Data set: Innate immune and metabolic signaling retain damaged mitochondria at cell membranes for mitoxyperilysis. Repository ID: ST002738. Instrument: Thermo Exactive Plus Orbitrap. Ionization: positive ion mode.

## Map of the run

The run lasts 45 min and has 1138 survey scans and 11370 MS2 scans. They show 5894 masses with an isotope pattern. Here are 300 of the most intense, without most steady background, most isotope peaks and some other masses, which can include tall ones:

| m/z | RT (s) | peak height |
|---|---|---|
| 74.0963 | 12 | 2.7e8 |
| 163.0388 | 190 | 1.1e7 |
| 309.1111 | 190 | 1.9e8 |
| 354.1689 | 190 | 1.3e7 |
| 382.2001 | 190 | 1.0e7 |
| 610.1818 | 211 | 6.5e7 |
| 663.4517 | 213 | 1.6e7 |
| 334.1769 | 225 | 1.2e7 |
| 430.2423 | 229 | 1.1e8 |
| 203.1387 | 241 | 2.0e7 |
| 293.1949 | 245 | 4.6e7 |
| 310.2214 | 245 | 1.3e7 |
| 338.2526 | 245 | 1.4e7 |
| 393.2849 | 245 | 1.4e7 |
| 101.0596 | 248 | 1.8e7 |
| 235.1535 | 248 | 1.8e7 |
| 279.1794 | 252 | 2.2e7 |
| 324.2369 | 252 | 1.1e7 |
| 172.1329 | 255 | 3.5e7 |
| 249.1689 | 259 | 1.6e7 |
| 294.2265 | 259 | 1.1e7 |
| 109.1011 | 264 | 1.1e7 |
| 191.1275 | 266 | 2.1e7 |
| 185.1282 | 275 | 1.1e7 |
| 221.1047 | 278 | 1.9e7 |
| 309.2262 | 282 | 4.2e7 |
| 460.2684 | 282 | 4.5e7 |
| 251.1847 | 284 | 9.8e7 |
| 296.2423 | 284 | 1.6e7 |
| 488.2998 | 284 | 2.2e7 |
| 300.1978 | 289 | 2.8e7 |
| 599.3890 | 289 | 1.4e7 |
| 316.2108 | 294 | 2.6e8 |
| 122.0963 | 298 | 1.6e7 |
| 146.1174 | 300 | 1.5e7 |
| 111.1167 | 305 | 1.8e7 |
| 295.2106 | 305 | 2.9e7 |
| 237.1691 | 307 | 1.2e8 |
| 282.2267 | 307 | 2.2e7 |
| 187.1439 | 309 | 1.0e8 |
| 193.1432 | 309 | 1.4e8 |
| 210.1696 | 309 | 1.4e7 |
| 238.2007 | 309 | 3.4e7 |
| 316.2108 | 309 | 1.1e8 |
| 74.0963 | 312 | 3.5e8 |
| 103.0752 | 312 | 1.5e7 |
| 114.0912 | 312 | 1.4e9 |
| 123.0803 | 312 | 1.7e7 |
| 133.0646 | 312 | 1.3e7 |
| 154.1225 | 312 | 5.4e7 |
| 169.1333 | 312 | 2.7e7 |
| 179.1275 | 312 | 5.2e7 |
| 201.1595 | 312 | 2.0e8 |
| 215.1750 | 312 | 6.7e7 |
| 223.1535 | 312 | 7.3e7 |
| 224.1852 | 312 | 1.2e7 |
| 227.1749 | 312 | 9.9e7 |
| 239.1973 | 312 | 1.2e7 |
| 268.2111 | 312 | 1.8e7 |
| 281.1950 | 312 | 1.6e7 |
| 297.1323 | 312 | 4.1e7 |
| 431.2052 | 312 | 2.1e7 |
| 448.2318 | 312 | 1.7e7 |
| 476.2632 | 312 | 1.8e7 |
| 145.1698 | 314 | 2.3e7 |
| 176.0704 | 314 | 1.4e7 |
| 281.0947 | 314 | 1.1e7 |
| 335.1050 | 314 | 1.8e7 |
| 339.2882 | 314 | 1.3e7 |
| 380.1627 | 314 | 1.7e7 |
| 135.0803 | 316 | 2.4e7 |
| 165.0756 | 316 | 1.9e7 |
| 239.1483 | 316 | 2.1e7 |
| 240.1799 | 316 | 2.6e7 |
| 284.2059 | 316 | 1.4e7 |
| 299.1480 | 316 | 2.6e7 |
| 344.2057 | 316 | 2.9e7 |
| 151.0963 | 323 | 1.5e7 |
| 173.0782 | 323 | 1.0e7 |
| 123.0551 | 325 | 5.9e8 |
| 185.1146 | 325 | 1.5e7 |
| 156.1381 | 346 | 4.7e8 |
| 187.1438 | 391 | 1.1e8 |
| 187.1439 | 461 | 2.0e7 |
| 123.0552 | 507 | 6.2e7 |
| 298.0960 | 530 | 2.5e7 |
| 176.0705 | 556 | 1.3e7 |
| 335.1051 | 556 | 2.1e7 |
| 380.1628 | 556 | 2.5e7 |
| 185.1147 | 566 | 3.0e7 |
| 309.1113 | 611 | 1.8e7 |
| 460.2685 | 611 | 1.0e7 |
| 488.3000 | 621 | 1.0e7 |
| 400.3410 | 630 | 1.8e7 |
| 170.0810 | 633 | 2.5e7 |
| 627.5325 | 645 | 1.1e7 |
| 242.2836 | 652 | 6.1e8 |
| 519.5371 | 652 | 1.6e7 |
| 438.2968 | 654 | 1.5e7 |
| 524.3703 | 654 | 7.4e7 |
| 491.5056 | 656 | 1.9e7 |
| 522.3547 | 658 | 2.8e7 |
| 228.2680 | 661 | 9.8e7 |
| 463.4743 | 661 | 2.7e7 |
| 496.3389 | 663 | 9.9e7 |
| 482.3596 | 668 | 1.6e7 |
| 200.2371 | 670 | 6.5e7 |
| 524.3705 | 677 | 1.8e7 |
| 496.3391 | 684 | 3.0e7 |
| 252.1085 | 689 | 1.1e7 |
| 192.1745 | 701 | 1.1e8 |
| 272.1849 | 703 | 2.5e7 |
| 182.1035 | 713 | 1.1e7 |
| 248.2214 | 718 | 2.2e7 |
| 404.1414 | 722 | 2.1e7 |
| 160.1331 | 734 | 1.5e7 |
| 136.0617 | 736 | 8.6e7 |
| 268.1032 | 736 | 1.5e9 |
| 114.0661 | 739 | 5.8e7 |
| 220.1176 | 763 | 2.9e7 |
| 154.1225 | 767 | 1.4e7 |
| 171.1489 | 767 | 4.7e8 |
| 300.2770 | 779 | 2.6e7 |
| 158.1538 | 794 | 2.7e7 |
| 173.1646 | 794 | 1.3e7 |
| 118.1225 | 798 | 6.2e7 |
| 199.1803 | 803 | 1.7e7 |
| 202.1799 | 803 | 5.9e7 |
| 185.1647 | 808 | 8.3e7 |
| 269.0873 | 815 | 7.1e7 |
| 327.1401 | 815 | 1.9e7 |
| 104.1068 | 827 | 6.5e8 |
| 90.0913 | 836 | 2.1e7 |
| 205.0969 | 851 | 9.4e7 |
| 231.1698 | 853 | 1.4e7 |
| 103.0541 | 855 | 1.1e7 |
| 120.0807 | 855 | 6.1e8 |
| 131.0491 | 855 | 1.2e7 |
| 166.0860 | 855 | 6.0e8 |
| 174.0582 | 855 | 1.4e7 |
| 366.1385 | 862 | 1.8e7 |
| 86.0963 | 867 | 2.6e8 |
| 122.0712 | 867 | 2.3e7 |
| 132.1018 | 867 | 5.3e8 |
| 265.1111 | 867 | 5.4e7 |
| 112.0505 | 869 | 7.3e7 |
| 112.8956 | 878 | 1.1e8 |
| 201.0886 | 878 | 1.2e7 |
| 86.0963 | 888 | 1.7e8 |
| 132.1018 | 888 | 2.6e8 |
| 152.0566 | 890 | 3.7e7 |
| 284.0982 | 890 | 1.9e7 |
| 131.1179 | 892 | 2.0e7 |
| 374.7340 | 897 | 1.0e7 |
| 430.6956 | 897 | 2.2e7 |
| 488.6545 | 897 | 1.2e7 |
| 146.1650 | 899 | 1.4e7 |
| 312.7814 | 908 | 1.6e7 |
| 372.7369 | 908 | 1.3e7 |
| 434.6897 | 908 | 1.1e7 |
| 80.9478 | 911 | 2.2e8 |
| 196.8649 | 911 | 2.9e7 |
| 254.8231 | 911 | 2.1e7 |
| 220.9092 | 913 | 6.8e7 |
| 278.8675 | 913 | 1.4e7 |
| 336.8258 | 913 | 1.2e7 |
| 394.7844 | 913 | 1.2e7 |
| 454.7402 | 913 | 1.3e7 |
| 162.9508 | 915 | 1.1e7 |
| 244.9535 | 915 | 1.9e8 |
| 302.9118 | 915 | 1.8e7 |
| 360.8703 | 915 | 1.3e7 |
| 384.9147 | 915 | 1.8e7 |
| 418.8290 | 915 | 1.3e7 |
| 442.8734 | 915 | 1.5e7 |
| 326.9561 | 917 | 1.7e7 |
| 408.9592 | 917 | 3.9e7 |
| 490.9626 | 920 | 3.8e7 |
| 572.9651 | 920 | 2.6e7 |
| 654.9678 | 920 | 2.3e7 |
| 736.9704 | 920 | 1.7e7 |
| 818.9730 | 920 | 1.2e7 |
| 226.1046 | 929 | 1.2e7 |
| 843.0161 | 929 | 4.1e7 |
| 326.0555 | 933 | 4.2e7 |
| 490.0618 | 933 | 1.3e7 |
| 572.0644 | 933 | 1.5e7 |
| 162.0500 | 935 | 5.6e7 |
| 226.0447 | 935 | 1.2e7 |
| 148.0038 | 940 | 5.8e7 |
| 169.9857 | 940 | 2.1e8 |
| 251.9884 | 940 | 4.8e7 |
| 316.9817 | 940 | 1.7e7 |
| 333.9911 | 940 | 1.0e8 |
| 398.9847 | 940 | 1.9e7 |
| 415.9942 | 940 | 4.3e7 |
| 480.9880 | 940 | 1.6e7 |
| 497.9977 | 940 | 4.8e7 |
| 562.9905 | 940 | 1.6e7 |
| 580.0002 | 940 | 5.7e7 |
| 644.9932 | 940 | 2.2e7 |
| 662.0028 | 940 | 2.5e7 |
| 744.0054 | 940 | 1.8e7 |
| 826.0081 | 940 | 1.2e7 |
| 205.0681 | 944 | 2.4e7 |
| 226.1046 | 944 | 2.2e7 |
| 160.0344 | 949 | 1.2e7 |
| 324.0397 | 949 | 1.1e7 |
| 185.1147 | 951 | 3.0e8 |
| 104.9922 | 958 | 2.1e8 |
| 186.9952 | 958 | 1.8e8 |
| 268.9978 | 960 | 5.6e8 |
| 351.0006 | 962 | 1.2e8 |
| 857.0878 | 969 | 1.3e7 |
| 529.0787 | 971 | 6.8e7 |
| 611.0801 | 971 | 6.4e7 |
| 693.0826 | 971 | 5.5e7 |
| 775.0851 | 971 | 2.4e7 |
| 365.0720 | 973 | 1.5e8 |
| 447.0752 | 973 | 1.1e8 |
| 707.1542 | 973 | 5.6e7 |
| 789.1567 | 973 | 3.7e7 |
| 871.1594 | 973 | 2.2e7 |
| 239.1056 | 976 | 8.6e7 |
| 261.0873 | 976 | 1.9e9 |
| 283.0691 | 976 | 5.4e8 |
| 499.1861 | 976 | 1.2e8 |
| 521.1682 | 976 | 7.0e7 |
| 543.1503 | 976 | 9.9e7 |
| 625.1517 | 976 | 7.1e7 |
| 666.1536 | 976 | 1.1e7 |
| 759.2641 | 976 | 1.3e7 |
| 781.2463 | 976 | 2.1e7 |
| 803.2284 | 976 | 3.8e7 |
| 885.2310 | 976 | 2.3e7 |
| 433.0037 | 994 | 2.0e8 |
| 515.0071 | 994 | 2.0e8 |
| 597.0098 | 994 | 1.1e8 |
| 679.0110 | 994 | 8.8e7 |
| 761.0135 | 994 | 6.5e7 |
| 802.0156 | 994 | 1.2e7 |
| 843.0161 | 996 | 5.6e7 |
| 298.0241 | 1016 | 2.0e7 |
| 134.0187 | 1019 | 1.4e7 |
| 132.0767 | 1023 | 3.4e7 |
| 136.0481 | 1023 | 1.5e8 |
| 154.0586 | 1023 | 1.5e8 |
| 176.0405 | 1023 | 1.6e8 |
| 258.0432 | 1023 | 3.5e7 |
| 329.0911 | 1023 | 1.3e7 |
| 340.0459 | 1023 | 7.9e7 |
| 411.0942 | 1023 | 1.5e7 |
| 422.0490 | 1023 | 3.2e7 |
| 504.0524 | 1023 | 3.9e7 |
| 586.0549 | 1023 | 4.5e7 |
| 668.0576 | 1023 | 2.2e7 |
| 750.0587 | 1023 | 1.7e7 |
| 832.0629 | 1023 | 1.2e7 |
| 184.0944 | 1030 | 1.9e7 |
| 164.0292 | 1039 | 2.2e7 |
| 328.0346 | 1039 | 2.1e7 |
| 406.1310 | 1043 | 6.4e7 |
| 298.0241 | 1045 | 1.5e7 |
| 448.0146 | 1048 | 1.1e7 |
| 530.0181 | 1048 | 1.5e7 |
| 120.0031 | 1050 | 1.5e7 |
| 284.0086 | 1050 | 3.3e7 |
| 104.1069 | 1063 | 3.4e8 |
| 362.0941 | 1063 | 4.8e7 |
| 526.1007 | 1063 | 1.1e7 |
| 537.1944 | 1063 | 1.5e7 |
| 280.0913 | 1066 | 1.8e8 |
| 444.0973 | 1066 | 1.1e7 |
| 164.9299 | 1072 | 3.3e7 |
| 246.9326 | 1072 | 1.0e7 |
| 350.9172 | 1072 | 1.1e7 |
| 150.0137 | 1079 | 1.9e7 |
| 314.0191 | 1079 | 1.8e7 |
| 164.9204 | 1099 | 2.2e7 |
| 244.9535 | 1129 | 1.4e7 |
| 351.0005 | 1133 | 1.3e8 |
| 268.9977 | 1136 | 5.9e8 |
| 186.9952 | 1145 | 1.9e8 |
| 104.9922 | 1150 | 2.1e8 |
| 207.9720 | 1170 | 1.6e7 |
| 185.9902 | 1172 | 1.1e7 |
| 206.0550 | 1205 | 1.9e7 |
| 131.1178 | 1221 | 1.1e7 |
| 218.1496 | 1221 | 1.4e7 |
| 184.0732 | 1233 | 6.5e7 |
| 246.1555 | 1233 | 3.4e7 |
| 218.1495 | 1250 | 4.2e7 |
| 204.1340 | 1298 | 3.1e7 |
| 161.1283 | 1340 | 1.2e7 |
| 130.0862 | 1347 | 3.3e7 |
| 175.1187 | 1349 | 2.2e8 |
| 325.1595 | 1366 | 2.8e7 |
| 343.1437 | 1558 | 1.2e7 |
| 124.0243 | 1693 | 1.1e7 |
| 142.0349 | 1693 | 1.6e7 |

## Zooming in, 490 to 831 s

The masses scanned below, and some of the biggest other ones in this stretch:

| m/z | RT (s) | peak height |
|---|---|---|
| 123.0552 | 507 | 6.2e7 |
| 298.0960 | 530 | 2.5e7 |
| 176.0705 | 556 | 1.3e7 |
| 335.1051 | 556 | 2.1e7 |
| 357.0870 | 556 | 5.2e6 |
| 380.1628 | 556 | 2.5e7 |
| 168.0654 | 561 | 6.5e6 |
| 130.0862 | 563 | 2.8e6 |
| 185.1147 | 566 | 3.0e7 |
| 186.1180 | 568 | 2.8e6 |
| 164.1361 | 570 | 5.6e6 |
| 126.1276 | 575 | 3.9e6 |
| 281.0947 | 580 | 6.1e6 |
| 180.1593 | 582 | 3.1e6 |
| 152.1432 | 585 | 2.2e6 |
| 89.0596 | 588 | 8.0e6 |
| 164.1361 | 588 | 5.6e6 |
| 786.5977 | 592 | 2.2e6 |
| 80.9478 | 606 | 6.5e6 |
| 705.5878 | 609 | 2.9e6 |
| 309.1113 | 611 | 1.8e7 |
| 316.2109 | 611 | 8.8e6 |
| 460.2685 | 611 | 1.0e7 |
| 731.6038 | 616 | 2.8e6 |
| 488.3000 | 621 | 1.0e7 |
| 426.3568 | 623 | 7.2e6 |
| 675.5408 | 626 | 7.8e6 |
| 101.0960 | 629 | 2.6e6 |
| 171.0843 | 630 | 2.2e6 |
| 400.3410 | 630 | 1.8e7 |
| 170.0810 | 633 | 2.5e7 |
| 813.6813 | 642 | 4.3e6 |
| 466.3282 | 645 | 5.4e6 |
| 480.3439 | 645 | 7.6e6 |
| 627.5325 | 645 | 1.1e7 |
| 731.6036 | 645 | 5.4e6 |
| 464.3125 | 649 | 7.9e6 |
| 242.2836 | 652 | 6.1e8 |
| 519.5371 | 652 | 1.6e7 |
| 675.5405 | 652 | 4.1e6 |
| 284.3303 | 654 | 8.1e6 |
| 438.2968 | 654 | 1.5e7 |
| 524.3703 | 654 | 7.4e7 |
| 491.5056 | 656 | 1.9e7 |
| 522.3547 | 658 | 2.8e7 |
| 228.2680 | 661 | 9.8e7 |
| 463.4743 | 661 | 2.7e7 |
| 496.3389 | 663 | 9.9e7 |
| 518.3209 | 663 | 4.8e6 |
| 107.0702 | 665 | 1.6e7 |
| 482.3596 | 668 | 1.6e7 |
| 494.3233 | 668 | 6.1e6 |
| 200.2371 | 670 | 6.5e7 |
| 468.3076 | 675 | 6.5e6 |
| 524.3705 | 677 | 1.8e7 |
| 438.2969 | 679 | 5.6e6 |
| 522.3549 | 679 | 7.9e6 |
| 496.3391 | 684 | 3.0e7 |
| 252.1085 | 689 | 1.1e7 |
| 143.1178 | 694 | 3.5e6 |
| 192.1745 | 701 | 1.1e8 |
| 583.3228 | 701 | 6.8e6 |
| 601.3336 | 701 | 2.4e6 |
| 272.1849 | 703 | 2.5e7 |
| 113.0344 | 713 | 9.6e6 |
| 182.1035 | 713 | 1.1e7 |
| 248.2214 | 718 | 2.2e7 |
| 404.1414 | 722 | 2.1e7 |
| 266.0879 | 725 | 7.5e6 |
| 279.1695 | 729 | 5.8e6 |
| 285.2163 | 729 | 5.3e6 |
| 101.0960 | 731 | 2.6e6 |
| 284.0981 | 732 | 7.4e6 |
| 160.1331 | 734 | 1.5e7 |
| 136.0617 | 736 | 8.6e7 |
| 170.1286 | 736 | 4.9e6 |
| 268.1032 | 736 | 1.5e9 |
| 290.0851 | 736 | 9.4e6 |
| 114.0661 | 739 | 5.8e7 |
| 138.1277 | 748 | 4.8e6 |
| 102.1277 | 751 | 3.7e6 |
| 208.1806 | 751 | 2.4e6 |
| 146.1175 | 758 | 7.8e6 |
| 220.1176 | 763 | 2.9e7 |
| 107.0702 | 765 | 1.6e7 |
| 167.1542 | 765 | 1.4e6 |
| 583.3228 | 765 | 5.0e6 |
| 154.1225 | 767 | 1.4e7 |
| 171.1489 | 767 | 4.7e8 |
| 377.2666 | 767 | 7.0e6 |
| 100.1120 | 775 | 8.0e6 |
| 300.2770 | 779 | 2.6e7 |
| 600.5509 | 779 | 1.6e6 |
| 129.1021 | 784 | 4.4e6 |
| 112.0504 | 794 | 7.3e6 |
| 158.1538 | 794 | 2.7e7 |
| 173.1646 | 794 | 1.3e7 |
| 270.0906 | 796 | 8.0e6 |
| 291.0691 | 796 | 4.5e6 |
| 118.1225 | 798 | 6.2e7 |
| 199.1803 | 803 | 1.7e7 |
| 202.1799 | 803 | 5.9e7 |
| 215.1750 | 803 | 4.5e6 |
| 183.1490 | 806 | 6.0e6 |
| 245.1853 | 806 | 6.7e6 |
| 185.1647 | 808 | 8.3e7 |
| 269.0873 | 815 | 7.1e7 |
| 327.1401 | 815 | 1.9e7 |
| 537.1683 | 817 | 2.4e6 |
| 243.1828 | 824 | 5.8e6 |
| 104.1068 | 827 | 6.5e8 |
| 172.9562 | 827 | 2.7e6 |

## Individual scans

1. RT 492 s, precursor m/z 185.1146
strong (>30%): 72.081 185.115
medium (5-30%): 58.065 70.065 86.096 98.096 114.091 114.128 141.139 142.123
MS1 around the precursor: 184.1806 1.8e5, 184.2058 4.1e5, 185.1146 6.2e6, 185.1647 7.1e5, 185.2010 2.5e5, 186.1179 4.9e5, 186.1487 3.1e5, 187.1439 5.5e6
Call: Low-mass fragments fit 114.091 C6H12NO+.

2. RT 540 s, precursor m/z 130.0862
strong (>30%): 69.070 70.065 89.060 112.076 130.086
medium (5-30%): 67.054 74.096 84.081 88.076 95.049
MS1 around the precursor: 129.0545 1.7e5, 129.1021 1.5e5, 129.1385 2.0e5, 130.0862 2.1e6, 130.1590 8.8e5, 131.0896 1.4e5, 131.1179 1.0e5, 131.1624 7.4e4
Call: Level 3: related to the [M+H]+ ion of Mevalolactone, CC1(O)CCOC(=O)C1, with +HN -O (-0.9840 Da). 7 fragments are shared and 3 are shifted. Likely C6H11NO2, observed as [M+H]+. The formula is firmer than the structure.
Assigned peaks:
  m/z 130.086 C6H12NO2+ (precursor)
  m/z 112.076 C6H10NO+ loss of H2O
  m/z 95.049 C6H7O+ loss of H2O + NH3
  m/z 89.060 C4H9O2+ loss of C2H3N
  m/z 88.076 C4H10NO+ loss of C2H2O
  m/z 74.096 C4H12N+ loss of C2O2
  m/z 70.065 C4H8N+ loss of C2H4O2
  m/z 69.070 C5H9+ loss of CH3NO2
  m/z 67.054 C5H7+ loss of CH5NO2

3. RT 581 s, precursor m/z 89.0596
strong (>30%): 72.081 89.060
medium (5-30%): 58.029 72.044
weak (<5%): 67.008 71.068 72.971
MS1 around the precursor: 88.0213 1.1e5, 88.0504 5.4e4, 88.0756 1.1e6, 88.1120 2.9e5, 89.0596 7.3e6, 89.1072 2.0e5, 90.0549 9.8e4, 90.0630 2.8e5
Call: Ion formula probably C4H9O2+. Possibly formed in the source.

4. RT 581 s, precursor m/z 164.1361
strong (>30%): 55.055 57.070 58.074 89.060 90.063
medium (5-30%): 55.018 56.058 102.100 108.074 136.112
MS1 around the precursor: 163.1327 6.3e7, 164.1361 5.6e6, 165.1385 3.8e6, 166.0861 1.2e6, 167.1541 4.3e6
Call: No confident match or formula.

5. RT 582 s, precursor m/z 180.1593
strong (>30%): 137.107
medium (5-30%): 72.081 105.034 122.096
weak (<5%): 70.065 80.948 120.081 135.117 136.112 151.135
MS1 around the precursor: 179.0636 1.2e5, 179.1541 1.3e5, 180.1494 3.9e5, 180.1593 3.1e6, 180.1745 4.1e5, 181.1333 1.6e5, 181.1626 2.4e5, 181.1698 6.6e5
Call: No annotation.

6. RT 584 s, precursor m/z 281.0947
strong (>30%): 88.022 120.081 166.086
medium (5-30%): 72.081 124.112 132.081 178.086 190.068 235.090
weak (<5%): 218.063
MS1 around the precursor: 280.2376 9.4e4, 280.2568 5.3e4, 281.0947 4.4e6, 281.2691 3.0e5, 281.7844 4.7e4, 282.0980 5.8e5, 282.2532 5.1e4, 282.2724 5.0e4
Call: Tentatively 3-phenyl-2-(1,3-thiazolidine-4-carbonylamino)propanoic acid, O=C(O)C(Cc1ccccc1)NC(=O)C1CSCN1 or a related isomer (C13H16N2O3S, [M+H]+). Class: Carboxylic acids and derivatives.
Assigned peaks:
  m/z 235.090 C12H15N2OS+ loss of CH2O2
  m/z 218.063 C12H12NOS+ loss of CH5NO2
  m/z 190.068 C11H12NS+ loss of C2H5NO3
  m/z 178.086 C10H12NO2+
  m/z 166.086 C9H12NO2+
  m/z 132.081 C9H10N+
  m/z 124.112 C8H14N+
  m/z 120.081 C8H10N+
  m/z 88.022 C3H6NS+
  m/z 72.081 C4H10N+

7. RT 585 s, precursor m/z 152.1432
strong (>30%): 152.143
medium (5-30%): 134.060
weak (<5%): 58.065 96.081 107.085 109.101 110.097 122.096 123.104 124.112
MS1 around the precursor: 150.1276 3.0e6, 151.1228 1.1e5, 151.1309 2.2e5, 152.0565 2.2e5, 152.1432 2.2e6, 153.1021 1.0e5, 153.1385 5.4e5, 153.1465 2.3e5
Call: Ion formula probably C10H18N+.
Assigned peaks:
  m/z 152.143 C10H18N+ (precursor)
  m/z 124.112 C8H14N+ loss of C2H4
  m/z 122.096 C8H12N+ loss of C2H6
  m/z 110.097 C7H12N+ loss of C3H6
  m/z 109.101 C8H13+ loss of C2H5N
  m/z 107.085 C8H11+ loss of C2H7N
  m/z 96.081 C6H10N+ loss of C4H8
  m/z 58.065 C3H8N+ loss of C7H10

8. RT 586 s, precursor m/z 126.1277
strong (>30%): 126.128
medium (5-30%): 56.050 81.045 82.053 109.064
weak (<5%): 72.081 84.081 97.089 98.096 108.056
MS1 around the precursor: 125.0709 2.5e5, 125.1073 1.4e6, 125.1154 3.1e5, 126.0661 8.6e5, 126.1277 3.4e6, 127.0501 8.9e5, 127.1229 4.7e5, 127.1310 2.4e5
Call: The ion is C8H16N+. This scan alone may not settle the call.

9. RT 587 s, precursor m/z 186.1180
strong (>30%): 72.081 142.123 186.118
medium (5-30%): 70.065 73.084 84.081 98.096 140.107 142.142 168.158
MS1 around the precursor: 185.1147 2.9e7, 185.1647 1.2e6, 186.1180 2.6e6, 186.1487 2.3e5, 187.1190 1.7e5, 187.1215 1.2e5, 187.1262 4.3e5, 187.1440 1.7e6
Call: Unknown.

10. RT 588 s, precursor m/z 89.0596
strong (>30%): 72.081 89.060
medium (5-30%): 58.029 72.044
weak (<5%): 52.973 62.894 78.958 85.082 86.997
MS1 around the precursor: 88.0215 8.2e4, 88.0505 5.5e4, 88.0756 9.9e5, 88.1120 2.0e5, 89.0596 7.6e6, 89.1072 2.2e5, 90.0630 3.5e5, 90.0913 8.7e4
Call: Ion formula probably C4H9O2+. Possibly formed in the source.

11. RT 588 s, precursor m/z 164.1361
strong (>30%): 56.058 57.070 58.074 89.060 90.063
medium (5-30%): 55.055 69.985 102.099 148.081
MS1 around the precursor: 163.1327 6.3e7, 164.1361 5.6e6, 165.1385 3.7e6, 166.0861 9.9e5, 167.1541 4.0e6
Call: Unknown.

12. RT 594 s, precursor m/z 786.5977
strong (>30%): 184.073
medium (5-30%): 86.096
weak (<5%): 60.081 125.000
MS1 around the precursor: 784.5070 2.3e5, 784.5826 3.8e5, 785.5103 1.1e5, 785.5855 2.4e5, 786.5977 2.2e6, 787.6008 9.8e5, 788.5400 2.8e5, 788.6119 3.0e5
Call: phosphatidylcholine; PC 36:2; C44H84NO8P; [M+H]+.
Assigned peaks:
  m/z 184.073 C5H15NO4P+
  m/z 125.000 C2H6O4P+
  m/z 86.096 C5H12N+

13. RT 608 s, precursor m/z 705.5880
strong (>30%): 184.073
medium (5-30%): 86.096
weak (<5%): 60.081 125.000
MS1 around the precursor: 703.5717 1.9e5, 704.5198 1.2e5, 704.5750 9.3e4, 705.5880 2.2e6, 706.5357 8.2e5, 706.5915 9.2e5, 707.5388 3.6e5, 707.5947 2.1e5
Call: [M+H]+ of SM 34:0;O2, C39H81N2O6P (rule-based lipid annotation).
Assigned peaks:
  m/z 184.073 C5H15NO4P+
  m/z 125.000 C2H6O4P+
  m/z 86.096 C5H12N+

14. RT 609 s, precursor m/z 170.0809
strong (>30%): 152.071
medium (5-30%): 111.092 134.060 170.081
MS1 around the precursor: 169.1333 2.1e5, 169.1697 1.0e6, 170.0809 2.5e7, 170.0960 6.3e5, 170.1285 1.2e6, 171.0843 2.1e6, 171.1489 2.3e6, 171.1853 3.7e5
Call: [M+H]+ of C8H11NO3: pyridoxine, Cc1ncc(CO)c(CO)c1O. Class: Pyridines and derivatives.
Structure candidates for C8H11NO3 [M+H]+, most likely first:
  pyridoxine, Cc1ncc(CO)c(CO)c1O, p=91%
  other, p=9%
Assigned peaks:
  m/z 170.081 C8H12NO3+ (precursor)
  m/z 152.071 C8H10NO2+ loss of H2O
  m/z 134.060 C8H8NO+ loss of 2 H2O

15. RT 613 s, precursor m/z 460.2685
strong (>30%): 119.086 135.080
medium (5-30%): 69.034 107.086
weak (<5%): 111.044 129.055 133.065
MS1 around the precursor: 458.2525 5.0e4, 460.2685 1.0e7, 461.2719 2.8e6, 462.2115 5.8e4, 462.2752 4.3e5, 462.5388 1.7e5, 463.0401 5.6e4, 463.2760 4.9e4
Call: Level 4: C26H38NO6+.
Assigned peaks:
  m/z 135.080 C9H11O+
  m/z 129.055 C6H9O3+
  m/z 119.086 C9H11+
  m/z 107.086 C8H11+
  m/z 69.034 C4H5O+

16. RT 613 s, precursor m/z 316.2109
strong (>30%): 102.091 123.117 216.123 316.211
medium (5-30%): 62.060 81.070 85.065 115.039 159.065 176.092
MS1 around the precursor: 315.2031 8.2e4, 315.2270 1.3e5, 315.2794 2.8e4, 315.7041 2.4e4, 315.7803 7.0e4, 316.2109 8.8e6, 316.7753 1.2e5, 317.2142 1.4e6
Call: [M+H]+ of C16H29NO5; best candidate, uncertain: COC(=O)CCC(=O)OCCN1C(C)(C)CC(O)CC1(C)C. Class: Fatty Acyls.
Structure candidates for C16H29NO5 [M+H]+, most likely first:
  COC(=O)CCC(=O)OCCN1C(C)(C)CC(O)CC1(C)C, p=62%
  C=C(CC(=O)OC)OOCCN1C(C)(C)CC(O)CC1(C)C, p=7%
  COC(=O)CCC(=O)OCCN1C(C)(C)CCC(O)C1(C)C, p=5%
  other, p=26%
Assigned peaks:
  m/z 316.211 C16H30NO5+ (precursor)
  m/z 216.123 C10H18NO4+
  m/z 176.092 C7H14NO4+
  m/z 159.065 C7H11O4+
  m/z 123.117 C9H15+
  m/z 115.039 C5H7O3+
  m/z 102.091 C5H12NO+
  m/z 85.065 C5H9O+
  m/z 81.070 C6H9+
  m/z 62.060 C2H8NO+

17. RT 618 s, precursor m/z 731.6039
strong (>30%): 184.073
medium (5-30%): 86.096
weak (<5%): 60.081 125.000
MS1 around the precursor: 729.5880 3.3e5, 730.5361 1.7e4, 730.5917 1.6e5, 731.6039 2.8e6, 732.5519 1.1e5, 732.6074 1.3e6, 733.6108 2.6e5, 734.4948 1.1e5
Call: sphingomyelin; SM 36:1;O2; C41H83N2O6P; [M+H]+.
Assigned peaks:
  m/z 184.073 C5H15NO4P+
  m/z 125.000 C2H6O4P+
  m/z 86.096 C5H12N+

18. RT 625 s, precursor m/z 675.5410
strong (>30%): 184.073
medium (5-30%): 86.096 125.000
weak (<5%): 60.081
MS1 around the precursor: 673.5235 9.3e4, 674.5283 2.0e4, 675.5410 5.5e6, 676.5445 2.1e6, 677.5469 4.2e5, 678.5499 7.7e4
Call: SM 32:1;O2, C37H75N2O6P, [M+H]+; sphingomyelin by its class-specific fragments.
Assigned peaks:
  m/z 184.073 C5H15NO4P+
  m/z 125.000 C2H6O4P+
  m/z 86.096 C5H12N+

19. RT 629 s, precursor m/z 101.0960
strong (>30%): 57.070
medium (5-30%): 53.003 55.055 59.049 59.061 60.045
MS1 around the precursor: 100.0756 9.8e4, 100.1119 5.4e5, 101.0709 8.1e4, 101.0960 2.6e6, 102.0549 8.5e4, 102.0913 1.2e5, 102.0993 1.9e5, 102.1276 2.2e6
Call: C6H13O+; most likely C6H12O as [M+H]+. No structure assigned. Class: Organooxygen compounds.
Structure candidates, most likely first:
  n-Butyl vinyl ether, C=COCCCC as [M+H]+, p=9%
  2-Butoxyethanol, CCCCOCCO as [M+H-H2O]+, p=4%
  1-ethenoxy-2-methylpropane, C=COCC(C)C as [M+H]+, p=4%
  3-methylpentanal, CCC(C)CC=O as [M+H]+, p=3%
  3,3-Dimethylbutyraldehyde, CC(C)(C)CC=O as [M+H]+, p=3%
  other, p=77%
Assigned peaks:
  m/z 59.049 C3H7O+ loss of C3H6
  m/z 57.070 C4H9+ loss of C2H4O
  m/z 55.055 C4H7+ loss of C2H6O

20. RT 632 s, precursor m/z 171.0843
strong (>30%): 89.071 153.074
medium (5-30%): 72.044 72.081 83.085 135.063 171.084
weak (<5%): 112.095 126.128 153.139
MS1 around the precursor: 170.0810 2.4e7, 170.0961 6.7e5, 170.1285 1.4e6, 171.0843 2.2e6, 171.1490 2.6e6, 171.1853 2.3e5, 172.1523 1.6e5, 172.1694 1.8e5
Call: The ion is C8H12NO3+. What was isolated is the M+1 isotope of that ion. The spectrum may be mixed.

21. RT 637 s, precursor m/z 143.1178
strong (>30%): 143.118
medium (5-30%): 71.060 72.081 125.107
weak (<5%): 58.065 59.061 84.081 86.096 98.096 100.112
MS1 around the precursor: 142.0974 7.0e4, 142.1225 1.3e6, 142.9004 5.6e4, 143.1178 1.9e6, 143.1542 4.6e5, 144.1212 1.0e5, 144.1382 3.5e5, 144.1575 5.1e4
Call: The ion is C7H15N2O+.
Assigned peaks:
  m/z 143.118 C7H15N2O+ (precursor)
  m/z 125.107 C7H13N2+ loss of H2O
  m/z 100.112 C6H14N+ loss of HNCO
  m/z 98.096 C6H12N+ loss of CH3NO
  m/z 86.096 C5H12N+ loss of C2H3NO
  m/z 84.081 C5H10N+ loss of C2H5NO
  m/z 72.081 C4H10N+ loss of C3H5NO
  m/z 71.060 C3H7N2+ loss of C4H8O
  m/z 59.061 C2H7N2+ loss of C5H8O
  m/z 58.065 C3H8N+ loss of C4H7NO

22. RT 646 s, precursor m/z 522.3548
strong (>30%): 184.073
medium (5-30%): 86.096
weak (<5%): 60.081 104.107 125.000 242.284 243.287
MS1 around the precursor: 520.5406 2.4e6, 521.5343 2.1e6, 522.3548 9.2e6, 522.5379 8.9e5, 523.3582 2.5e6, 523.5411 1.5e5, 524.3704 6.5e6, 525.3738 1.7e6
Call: LPC 18:1, C26H52NO7P, [M+H]+; lysophosphatidylcholine by its class-specific fragments. Double-bond position and branching are not determined.
Assigned peaks:
  m/z 184.073 C5H15NO4P+
  m/z 125.000 C2H6O4P+
  m/z 86.096 C5H12N+

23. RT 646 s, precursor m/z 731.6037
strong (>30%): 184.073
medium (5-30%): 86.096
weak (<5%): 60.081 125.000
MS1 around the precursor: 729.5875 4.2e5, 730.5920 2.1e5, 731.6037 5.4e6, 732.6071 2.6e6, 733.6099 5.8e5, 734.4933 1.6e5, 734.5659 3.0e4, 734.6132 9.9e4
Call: Fragments are those of a sphingomyelin. Mass fits SM 36:1;O2, C41H83N2O6P, as [M+H]+. Sum composition; the individual chains are not resolved.
Assigned peaks:
  m/z 184.073 C5H15NO4P+
  m/z 125.000 C2H6O4P+
  m/z 86.096 C5H12N+

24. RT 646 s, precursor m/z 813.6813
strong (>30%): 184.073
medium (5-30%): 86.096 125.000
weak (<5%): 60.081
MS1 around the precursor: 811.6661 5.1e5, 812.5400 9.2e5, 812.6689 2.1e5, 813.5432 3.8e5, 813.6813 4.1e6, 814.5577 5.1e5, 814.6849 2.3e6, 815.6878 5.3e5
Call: Level 3: SM 42:2;O2 | C47H93N2O6P | [M+H]+. Sum composition; the individual chains are not resolved.
Assigned peaks:
  m/z 184.073 C5H15NO4P+
  m/z 125.000 C2H6O4P+
  m/z 86.096 C5H12N+

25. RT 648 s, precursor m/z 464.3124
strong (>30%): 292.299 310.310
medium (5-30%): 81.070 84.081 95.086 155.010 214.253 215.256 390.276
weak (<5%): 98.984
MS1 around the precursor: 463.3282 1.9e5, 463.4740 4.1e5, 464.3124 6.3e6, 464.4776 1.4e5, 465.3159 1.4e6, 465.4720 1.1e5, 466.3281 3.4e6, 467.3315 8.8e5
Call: C23H47NO6P+; most likely C23H46NO6P as [M+H]+. No structure assigned. Class: Glycerophospholipids.
Structure candidates for C23H46NO6P [M+H]+, most likely first:
  CCCCCC=CCC=CCCCCCCCCNCCOP(=O)(O)OCC(O)CO (in silico), p=13%
  other, p=87%
Assigned peaks:
  m/z 390.276 C20H41NO4P+ loss of C3H6O2
  m/z 310.310 C20H40NO+
  m/z 292.299 C20H38N+
  m/z 214.253 C14H32N+
  m/z 155.010 C3H8O5P+
  m/z 98.984 H4O4P+
  m/z 95.086 C7H11+
  m/z 84.081 C5H10N+
  m/z 81.070 C6H9+

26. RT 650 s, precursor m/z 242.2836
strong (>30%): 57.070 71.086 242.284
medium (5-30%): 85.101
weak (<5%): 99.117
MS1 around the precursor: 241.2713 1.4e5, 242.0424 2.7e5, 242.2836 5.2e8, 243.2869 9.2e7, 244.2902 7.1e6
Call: The ion is C16H36N+. Class: Organonitrogen compounds.
Assigned peaks:
  m/z 242.284 C16H36N+ (precursor)
  m/z 85.101 C6H13+
  m/z 71.086 C5H11+
  m/z 57.070 C4H9+

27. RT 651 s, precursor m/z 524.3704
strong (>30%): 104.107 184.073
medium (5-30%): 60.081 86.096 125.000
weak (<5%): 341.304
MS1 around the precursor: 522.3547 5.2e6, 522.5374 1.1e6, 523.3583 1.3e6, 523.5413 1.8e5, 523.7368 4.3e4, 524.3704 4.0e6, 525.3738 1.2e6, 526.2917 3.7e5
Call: [M+H]+ of LPC 18:0, C26H54NO7P (rule-based lipid annotation). Branching and the place of the chain on the backbone are not determined.
Assigned peaks:
  m/z 184.073 C5H15NO4P+
  m/z 125.000 C2H6O4P+
  m/z 104.107 C5H14NO+
  m/z 86.096 C5H12N+
  m/z 60.081 C3H10N+

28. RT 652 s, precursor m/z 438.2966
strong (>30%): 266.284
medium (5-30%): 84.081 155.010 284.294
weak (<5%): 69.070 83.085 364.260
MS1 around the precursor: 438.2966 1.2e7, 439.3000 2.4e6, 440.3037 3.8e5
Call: C21H44NO6P, seen as [M+H]+: LPE O-16:1. The chain is known only by its carbons and double bonds. (ether lysophosphatidylethanolamine).
Assigned peaks:
  m/z 364.260 C18H39NO4P+ loss of C3H6O2
  m/z 284.294 C18H38NO+
  m/z 266.284 C18H36N+
  m/z 155.010 C3H8O5P+
  m/z 84.081 C5H10N+
  m/z 83.085 C6H11+

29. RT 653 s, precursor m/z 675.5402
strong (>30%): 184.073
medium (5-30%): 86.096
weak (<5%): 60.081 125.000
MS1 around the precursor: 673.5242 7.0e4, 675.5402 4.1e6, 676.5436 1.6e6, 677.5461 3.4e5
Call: Level 3: SM 32:1;O2 | C37H75N2O6P | [M+H]+.
Assigned peaks:
  m/z 184.073 C5H15NO4P+
  m/z 125.000 C2H6O4P+
  m/z 86.096 C5H12N+

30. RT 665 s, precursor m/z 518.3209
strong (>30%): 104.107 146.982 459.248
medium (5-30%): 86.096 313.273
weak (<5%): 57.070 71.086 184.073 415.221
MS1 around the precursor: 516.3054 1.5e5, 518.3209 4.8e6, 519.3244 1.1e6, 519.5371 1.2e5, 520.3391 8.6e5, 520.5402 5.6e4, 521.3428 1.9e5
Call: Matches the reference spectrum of LPC 16:0: C24H50NO7P, ion [M+Na]+. Branching and the place of the chain on the backbone are not determined. (lysophosphatidylcholine).
Assigned peaks:
  m/z 459.248 C21H41NaO7P+ loss of C3H9N
  m/z 415.221 C19H37NaO6P+
  m/z 313.273 C19H37O3+
  m/z 146.982 C2H5NaO4P+
  m/z 104.107 C5H14NO+
  m/z 86.096 C5H12N+

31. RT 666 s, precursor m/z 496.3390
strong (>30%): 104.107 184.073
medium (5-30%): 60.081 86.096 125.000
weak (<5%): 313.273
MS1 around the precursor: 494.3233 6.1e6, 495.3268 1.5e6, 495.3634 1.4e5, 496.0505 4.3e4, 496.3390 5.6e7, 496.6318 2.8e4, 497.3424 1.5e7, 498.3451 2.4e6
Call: Appears at about the same time as scan 30, and the two masses fit one molecule, C24H50NO7P, as [M+Na]+ there and [M+H]+ here. Level 3: LPC 16:0 | C24H50NO7P | [M+H]+.
Assigned peaks:
  m/z 184.073 C5H15NO4P+
  m/z 125.000 C2H6O4P+
  m/z 104.107 C5H14NO+
  m/z 86.096 C5H12N+
  m/z 60.081 C3H10N+

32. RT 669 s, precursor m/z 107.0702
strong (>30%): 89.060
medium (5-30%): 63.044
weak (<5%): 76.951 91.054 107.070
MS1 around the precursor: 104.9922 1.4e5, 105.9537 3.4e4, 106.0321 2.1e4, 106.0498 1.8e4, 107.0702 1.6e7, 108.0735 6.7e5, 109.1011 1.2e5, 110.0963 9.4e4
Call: The ion is C4H11O3+.
Structure candidates for C4H10O3 [M+H]+, most likely first:
  Diethylene glycol, OCCOCCO, p=11%
  1,2,4-Butanetriol, OCCC(O)CO, p=6%
  3-methoxypropane-1,2-diol, COCC(O)CO, p=3%
  other, p=80%
Assigned peaks:
  m/z 107.070 C4H11O3+ (precursor)
  m/z 89.060 C4H9O2+ loss of H2O
  m/z 63.044 C2H7O2+ loss of C2H4O

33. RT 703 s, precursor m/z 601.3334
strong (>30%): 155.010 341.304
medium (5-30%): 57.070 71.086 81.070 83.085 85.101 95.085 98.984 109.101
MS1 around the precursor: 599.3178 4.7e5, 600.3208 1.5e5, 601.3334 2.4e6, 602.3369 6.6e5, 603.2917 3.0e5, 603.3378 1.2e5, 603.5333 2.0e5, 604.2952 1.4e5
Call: Probably LPI 18:0, C27H53O12P, as [M+H]+.
Assigned peaks:
  m/z 341.304 C21H41O3+
  m/z 155.010 C3H8O5P+
  m/z 109.101 C8H13+
  m/z 98.984 H4O4P+
  m/z 95.085 C7H11+
  m/z 85.101 C6H13+
  m/z 83.085 C6H11+
  m/z 81.070 C6H9+
  m/z 71.086 C5H11+
  m/z 57.070 C4H9+

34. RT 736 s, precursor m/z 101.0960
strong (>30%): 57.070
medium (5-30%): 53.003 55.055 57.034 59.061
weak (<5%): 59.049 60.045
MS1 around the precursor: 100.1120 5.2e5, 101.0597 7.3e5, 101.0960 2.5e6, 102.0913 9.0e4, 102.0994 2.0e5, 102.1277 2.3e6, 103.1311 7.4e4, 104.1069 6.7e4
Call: C6H13O+; most likely C6H12O as [M+H]+. No structure assigned. Class: Organooxygen compounds.
Structure candidates, most likely first:
  n-Butyl vinyl ether, C=COCCCC as [M+H]+, p=9%
  2-Butoxyethanol, CCCCOCCO as [M+H-H2O]+, p=4%
  1-ethenoxy-2-methylpropane, C=COCC(C)C as [M+H]+, p=4%
  3-methylpentanal, CCC(C)CC=O as [M+H]+, p=3%
  3,3-Dimethylbutyraldehyde, CC(C)(C)CC=O as [M+H]+, p=3%
  other, p=77%
Assigned peaks:
  m/z 59.049 C3H7O+ loss of C3H6
  m/z 57.070 C4H9+ loss of C2H4O
  m/z 57.034 C3H5O+ loss of C3H8
  m/z 55.055 C4H7+ loss of C2H6O

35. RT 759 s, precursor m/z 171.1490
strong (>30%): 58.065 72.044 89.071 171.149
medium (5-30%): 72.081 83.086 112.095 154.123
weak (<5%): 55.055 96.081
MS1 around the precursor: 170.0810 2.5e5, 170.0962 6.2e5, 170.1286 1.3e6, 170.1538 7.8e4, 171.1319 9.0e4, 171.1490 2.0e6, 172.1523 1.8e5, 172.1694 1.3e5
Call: C9H19N2O+; most likely C9H18N2O as [M+H]+. No structure assigned.
Structure candidates for C9H18N2O [M+H]+, most likely first:
  CC1(C)CC(=NO)CC(C)(C)N1, p=10%
  other, p=90%
Assigned peaks:
  m/z 171.149 C9H19N2O+ (precursor)
  m/z 154.123 C9H16NO+ loss of NH3
  m/z 96.081 C6H10N+ loss of C3H9NO
  m/z 89.071 C3H9N2O+ loss of C6H10
  m/z 83.086 C6H11+ loss of C3H8N2O
  m/z 72.081 C4H10N+ loss of C5H9NO
  m/z 72.044 C3H6NO+ loss of C6H13N
  m/z 58.065 C3H8N+
  m/z 55.055 C4H7+

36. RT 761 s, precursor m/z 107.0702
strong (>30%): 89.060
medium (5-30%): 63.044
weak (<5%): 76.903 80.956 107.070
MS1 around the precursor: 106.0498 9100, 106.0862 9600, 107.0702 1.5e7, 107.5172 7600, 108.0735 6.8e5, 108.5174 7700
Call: The ion is C4H11O3+.
Structure candidates for C4H10O3 [M+H]+, most likely first:
  Diethylene glycol, OCCOCCO, p=11%
  1,2,4-Butanetriol, OCCC(O)CO, p=8%
  other, p=81%
Assigned peaks:
  m/z 107.070 C4H11O3+ (precursor)
  m/z 89.060 C4H9O2+ loss of H2O
  m/z 63.044 C2H7O2+ loss of C2H4O

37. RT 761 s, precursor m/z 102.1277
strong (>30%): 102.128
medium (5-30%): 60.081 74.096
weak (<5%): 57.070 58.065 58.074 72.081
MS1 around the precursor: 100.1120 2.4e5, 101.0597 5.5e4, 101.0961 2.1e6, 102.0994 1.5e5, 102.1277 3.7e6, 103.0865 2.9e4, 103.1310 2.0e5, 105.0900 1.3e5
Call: The ion is C6H16N+. Class: Organonitrogen compounds.
Assigned peaks:
  m/z 102.128 C6H16N+ (precursor)
  m/z 74.096 C4H12N+ loss of C2H4
  m/z 72.081 C4H10N+ loss of C2H6
  m/z 60.081 C3H10N+ loss of C3H6
  m/z 58.065 C3H8N+ loss of C3H8
  m/z 57.070 C4H9+ loss of C2H7N

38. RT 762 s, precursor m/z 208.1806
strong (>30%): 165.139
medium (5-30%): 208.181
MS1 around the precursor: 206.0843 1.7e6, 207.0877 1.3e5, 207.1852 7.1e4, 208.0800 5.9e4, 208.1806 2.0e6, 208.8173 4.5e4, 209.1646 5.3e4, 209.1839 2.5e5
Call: The ion is C12H22N3+.
Assigned peaks:
  m/z 208.181 C12H22N3+ (precursor)
  m/z 165.139 C10H17N2+ loss of C2H5N

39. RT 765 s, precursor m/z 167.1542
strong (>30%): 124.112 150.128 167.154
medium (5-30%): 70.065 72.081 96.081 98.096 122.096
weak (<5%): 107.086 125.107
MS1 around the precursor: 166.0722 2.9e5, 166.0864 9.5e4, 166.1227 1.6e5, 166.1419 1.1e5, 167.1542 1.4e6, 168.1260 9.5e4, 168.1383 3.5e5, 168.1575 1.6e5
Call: The ion is C10H19N2+. Class: Organonitrogen compounds.
Assigned peaks:
  m/z 167.154 C10H19N2+ (precursor)
  m/z 150.128 C10H16N+ loss of NH3
  m/z 125.107 C7H13N2+ loss of C3H6
  m/z 124.112 C8H14N+ loss of C2H5N
  m/z 122.096 C8H12N+ loss of C2H7N
  m/z 107.086 C8H11+ loss of C2H8N2
  m/z 98.096 C6H12N+ loss of C4H7N
  m/z 96.081 C6H10N+ loss of C4H9N
  m/z 72.081 C4H10N+ loss of C6H9N
  m/z 70.065 C4H8N+ loss of C6H11N

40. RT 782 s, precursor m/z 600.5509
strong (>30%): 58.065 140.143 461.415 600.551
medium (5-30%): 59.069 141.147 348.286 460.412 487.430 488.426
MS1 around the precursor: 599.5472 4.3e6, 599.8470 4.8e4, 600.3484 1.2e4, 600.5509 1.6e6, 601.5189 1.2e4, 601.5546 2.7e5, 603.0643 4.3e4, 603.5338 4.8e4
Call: Ion formula probably C35H67N8+. What was isolated is the M+1 isotope of that ion.

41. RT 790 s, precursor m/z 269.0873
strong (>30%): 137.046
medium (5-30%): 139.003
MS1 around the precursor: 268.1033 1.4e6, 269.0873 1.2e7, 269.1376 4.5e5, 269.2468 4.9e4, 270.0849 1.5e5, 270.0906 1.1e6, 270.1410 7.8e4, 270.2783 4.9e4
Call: [M+H]+ of C10H12N4O5, probably Inosine, O=c1nc[nH]c2c1ncn2C1OC(CO)C(O)C1O. Class: Purine nucleosides.
Structure candidates for C10H12N4O5 [M+H]+, most likely first:
  Inosine, O=c1nc[nH]c2c1ncn2C1OC(CO)C(O)C1O, p=74%
  Allopurinol riboside, OCC1OC(n2ncc3c(O)ncnc32)C(O)C1O, p=8%
  other, p=18%
Assigned peaks:
  m/z 137.046 C5H5N4O+ (*n1cnc2c(=O)nc[nH]c21)

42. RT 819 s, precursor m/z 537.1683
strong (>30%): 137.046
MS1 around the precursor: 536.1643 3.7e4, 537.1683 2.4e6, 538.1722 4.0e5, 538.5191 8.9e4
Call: This mass peaks at the same time as that of scan 41, and the two masses fit one molecule, C10H12N4O5, as [M+H]+ there and [2M+H]+ here. [2M+H]+ of C10H12N4O5; best candidate, uncertain: Inosine, O=c1nc[nH]c2c1ncn2C1OC(CO)C(O)C1O. This ion alone may not settle the call.
Assigned peaks:
  m/z 137.046 C5H5N4O+

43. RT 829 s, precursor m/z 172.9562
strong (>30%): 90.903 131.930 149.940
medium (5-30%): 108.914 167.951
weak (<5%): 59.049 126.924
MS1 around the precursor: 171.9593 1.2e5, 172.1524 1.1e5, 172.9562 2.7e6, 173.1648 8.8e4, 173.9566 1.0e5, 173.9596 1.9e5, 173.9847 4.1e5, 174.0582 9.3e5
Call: Likely inorganic or metal-containing ion.

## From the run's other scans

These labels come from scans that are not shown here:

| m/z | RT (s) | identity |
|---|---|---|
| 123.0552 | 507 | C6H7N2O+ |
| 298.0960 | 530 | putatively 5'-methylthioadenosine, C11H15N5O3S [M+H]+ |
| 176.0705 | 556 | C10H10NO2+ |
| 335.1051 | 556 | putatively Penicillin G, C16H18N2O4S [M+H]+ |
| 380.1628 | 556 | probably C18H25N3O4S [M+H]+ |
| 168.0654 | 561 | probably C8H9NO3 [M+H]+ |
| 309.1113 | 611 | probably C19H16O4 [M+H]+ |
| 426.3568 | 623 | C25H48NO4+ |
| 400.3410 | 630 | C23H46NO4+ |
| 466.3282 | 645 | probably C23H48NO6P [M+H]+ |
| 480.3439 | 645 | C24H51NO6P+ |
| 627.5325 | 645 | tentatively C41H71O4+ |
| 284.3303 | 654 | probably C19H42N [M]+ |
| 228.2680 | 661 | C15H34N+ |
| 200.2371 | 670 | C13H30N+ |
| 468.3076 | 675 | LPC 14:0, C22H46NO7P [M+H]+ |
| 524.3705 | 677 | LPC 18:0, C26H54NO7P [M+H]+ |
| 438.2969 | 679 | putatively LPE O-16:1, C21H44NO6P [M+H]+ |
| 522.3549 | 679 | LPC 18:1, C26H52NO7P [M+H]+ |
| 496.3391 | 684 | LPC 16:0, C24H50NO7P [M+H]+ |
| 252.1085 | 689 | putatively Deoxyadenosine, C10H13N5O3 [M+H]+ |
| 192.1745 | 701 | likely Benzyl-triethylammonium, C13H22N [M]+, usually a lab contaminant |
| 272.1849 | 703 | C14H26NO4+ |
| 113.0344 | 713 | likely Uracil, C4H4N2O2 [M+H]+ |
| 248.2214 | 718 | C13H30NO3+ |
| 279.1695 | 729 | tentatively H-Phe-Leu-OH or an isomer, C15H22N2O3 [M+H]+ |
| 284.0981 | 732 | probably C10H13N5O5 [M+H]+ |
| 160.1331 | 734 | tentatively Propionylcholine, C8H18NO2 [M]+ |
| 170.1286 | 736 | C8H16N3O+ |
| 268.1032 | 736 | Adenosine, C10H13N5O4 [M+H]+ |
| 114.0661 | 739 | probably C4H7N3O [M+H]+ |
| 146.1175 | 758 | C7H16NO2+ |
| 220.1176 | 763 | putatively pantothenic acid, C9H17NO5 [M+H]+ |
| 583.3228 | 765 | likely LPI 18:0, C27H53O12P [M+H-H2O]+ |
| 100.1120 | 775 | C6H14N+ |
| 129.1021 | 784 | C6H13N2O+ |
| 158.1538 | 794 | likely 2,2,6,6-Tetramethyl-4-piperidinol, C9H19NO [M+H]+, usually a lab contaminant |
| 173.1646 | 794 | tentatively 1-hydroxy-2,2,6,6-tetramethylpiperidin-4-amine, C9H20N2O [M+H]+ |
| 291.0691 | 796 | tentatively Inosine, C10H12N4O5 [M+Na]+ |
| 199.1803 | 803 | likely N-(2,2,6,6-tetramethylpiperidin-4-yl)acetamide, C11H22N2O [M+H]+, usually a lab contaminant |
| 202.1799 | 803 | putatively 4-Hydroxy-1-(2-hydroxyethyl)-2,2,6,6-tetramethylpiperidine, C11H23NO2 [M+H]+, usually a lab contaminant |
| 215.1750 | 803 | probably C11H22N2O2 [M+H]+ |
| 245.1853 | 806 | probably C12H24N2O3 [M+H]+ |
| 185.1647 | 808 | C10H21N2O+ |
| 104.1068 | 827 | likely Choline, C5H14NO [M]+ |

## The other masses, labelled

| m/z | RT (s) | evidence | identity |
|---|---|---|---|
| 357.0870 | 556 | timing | probably [M+Na]+ of the molecule that gives 335.1051 (putatively Penicillin G) |
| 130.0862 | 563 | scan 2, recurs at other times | probably C6H11NO2 [M+H]+ (perhaps background, or a peak's tail) |
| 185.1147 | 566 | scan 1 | unknown |
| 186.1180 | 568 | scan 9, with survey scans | probably an isotope peak of 185.1147 |
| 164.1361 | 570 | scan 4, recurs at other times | unknown (perhaps background, or a peak's tail) |
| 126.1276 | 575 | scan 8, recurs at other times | probably C8H16N+ (perhaps background, or a peak's tail) |
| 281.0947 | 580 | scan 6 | tentatively 3-phenyl-2-(1,3-thiazolidine-4-carbonylamino)propanoic acid or an isomer, C13H16N2O3S [M+H]+ |
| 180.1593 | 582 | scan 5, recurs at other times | unknown (perhaps background, or a peak's tail) |
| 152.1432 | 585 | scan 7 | tentatively C10H18N+ |
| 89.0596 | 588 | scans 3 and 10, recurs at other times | tentatively C4H9O2+ (perhaps background, or a peak's tail) |
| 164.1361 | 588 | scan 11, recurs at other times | unknown (perhaps background, or a peak's tail) |
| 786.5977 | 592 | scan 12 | PC 36:2, C44H84NO8P [M+H]+ |
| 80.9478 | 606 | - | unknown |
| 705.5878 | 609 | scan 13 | SM 34:0;O2, C39H81N2O6P [M+H]+ |
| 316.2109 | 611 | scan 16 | tentatively COC(=O)CCC(=O)OCCN1C(C)(C)CC(O)CC1(C)C, C16H29NO5 [M+H]+, usually a lab contaminant |
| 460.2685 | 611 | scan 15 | C26H38NO6+ |
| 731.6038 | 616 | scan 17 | SM 36:1;O2, C41H83N2O6P [M+H]+ |
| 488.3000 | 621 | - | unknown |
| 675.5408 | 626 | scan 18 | SM 32:1;O2, C37H75N2O6P [M+H]+ |
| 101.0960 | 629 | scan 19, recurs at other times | probably C6H12O [M+H]+ (perhaps background, or a peak's tail) |
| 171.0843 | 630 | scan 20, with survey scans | probably an isotope peak of 170.0810 |
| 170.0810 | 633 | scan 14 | pyridoxine, C8H11NO3 [M+H]+ |
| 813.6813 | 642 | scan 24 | SM 42:2;O2, C47H93N2O6P [M+H]+ |
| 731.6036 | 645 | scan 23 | SM 36:1;O2, C41H83N2O6P [M+H]+ |
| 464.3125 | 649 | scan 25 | probably C23H46NO6P [M+H]+ |
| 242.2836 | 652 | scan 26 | C16H36N+ |
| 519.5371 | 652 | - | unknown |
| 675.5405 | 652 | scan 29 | SM 32:1;O2, C37H75N2O6P [M+H]+ |
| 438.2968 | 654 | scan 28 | putatively LPE O-16:1, C21H44NO6P [M+H]+ |
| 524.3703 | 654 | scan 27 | LPC 18:0, C26H54NO7P [M+H]+ |
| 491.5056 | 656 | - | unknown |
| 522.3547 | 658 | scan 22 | LPC 18:1, C26H52NO7P [M+H]+ |
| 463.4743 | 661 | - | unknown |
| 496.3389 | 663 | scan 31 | LPC 16:0, C24H50NO7P [M+H]+ |
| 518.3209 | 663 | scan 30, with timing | probably [M+Na]+ of the molecule that gives 496.3389 (LPC 16:0) |
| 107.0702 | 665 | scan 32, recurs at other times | C4H11O3+ (perhaps background, or a peak's tail) |
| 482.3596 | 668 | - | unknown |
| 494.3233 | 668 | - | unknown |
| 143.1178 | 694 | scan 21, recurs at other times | C7H15N2O+ (perhaps background, or a peak's tail) |
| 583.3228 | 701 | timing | probably [M+H-H2O]+ of the molecule that gives 601.3336 (likely LPI 18:0) |
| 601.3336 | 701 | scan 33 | likely LPI 18:0, C27H53O12P [M+H]+ |
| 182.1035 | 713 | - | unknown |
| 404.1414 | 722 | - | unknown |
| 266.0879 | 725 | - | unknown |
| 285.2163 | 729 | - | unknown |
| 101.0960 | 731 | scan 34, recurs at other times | probably C6H12O [M+H]+ (perhaps background, or a peak's tail) |
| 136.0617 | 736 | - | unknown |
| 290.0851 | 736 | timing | probably [M+Na]+ of the molecule that gives 268.1032 (Adenosine) |
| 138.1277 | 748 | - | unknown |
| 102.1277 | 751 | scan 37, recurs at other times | C6H16N+ (perhaps background, or a peak's tail) |
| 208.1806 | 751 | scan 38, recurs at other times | C12H22N3+ (perhaps background, or a peak's tail) |
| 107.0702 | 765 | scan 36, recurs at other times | C4H11O3+ (perhaps background, or a peak's tail) |
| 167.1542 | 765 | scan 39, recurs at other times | C10H19N2+ (perhaps background, or a peak's tail) |
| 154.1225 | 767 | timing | probably [M+H-NH3]+ of the molecule that gives 171.1489 (C9H18N2O) |
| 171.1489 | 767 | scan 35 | probably C9H18N2O [M+H]+ |
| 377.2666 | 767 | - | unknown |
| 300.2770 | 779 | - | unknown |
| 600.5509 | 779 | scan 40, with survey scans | probably an isotope peak of 599.5473 |
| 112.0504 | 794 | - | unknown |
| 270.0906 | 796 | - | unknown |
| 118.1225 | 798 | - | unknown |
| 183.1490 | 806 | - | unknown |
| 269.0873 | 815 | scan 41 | likely Inosine, C10H12N4O5 [M+H]+ |
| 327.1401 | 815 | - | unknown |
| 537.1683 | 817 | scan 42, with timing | probably [2M+H]+ of the molecule that gives 269.0873 (likely Inosine) |
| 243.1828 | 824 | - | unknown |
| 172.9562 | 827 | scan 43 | probably an inorganic or metal-containing ion |

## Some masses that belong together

- At 556 s, 2 masses probably come from one molecule, putatively Penicillin G (C16H18N2O4S): 335.1051 [M+H]+ and 357.0870 [M+Na]+.
- At 663 s, 2 masses probably come from one molecule, LPC 16:0 (C24H50NO7P): 496.3389 [M+H]+ and 518.3209 [M+Na]+.
- At 701 s, 2 masses probably come from one molecule, likely LPI 18:0 (C27H53O12P): 601.3336 [M+H]+ and 583.3228 [M+H-H2O]+.
- At 736 s, 2 masses probably come from one molecule, Adenosine (C10H13N5O4): 268.1032 [M+H]+ and 290.0851 [M+Na]+.
- At 767 s, 2 masses probably come from one molecule, C9H18N2O: 171.1489 [M+H]+ and 154.1225 [M+H-NH3]+.
- At 815 s, 2 masses probably come from one molecule, likely Inosine (C10H12N4O5): 269.0873 [M+H]+ and 537.1683 [2M+H]+.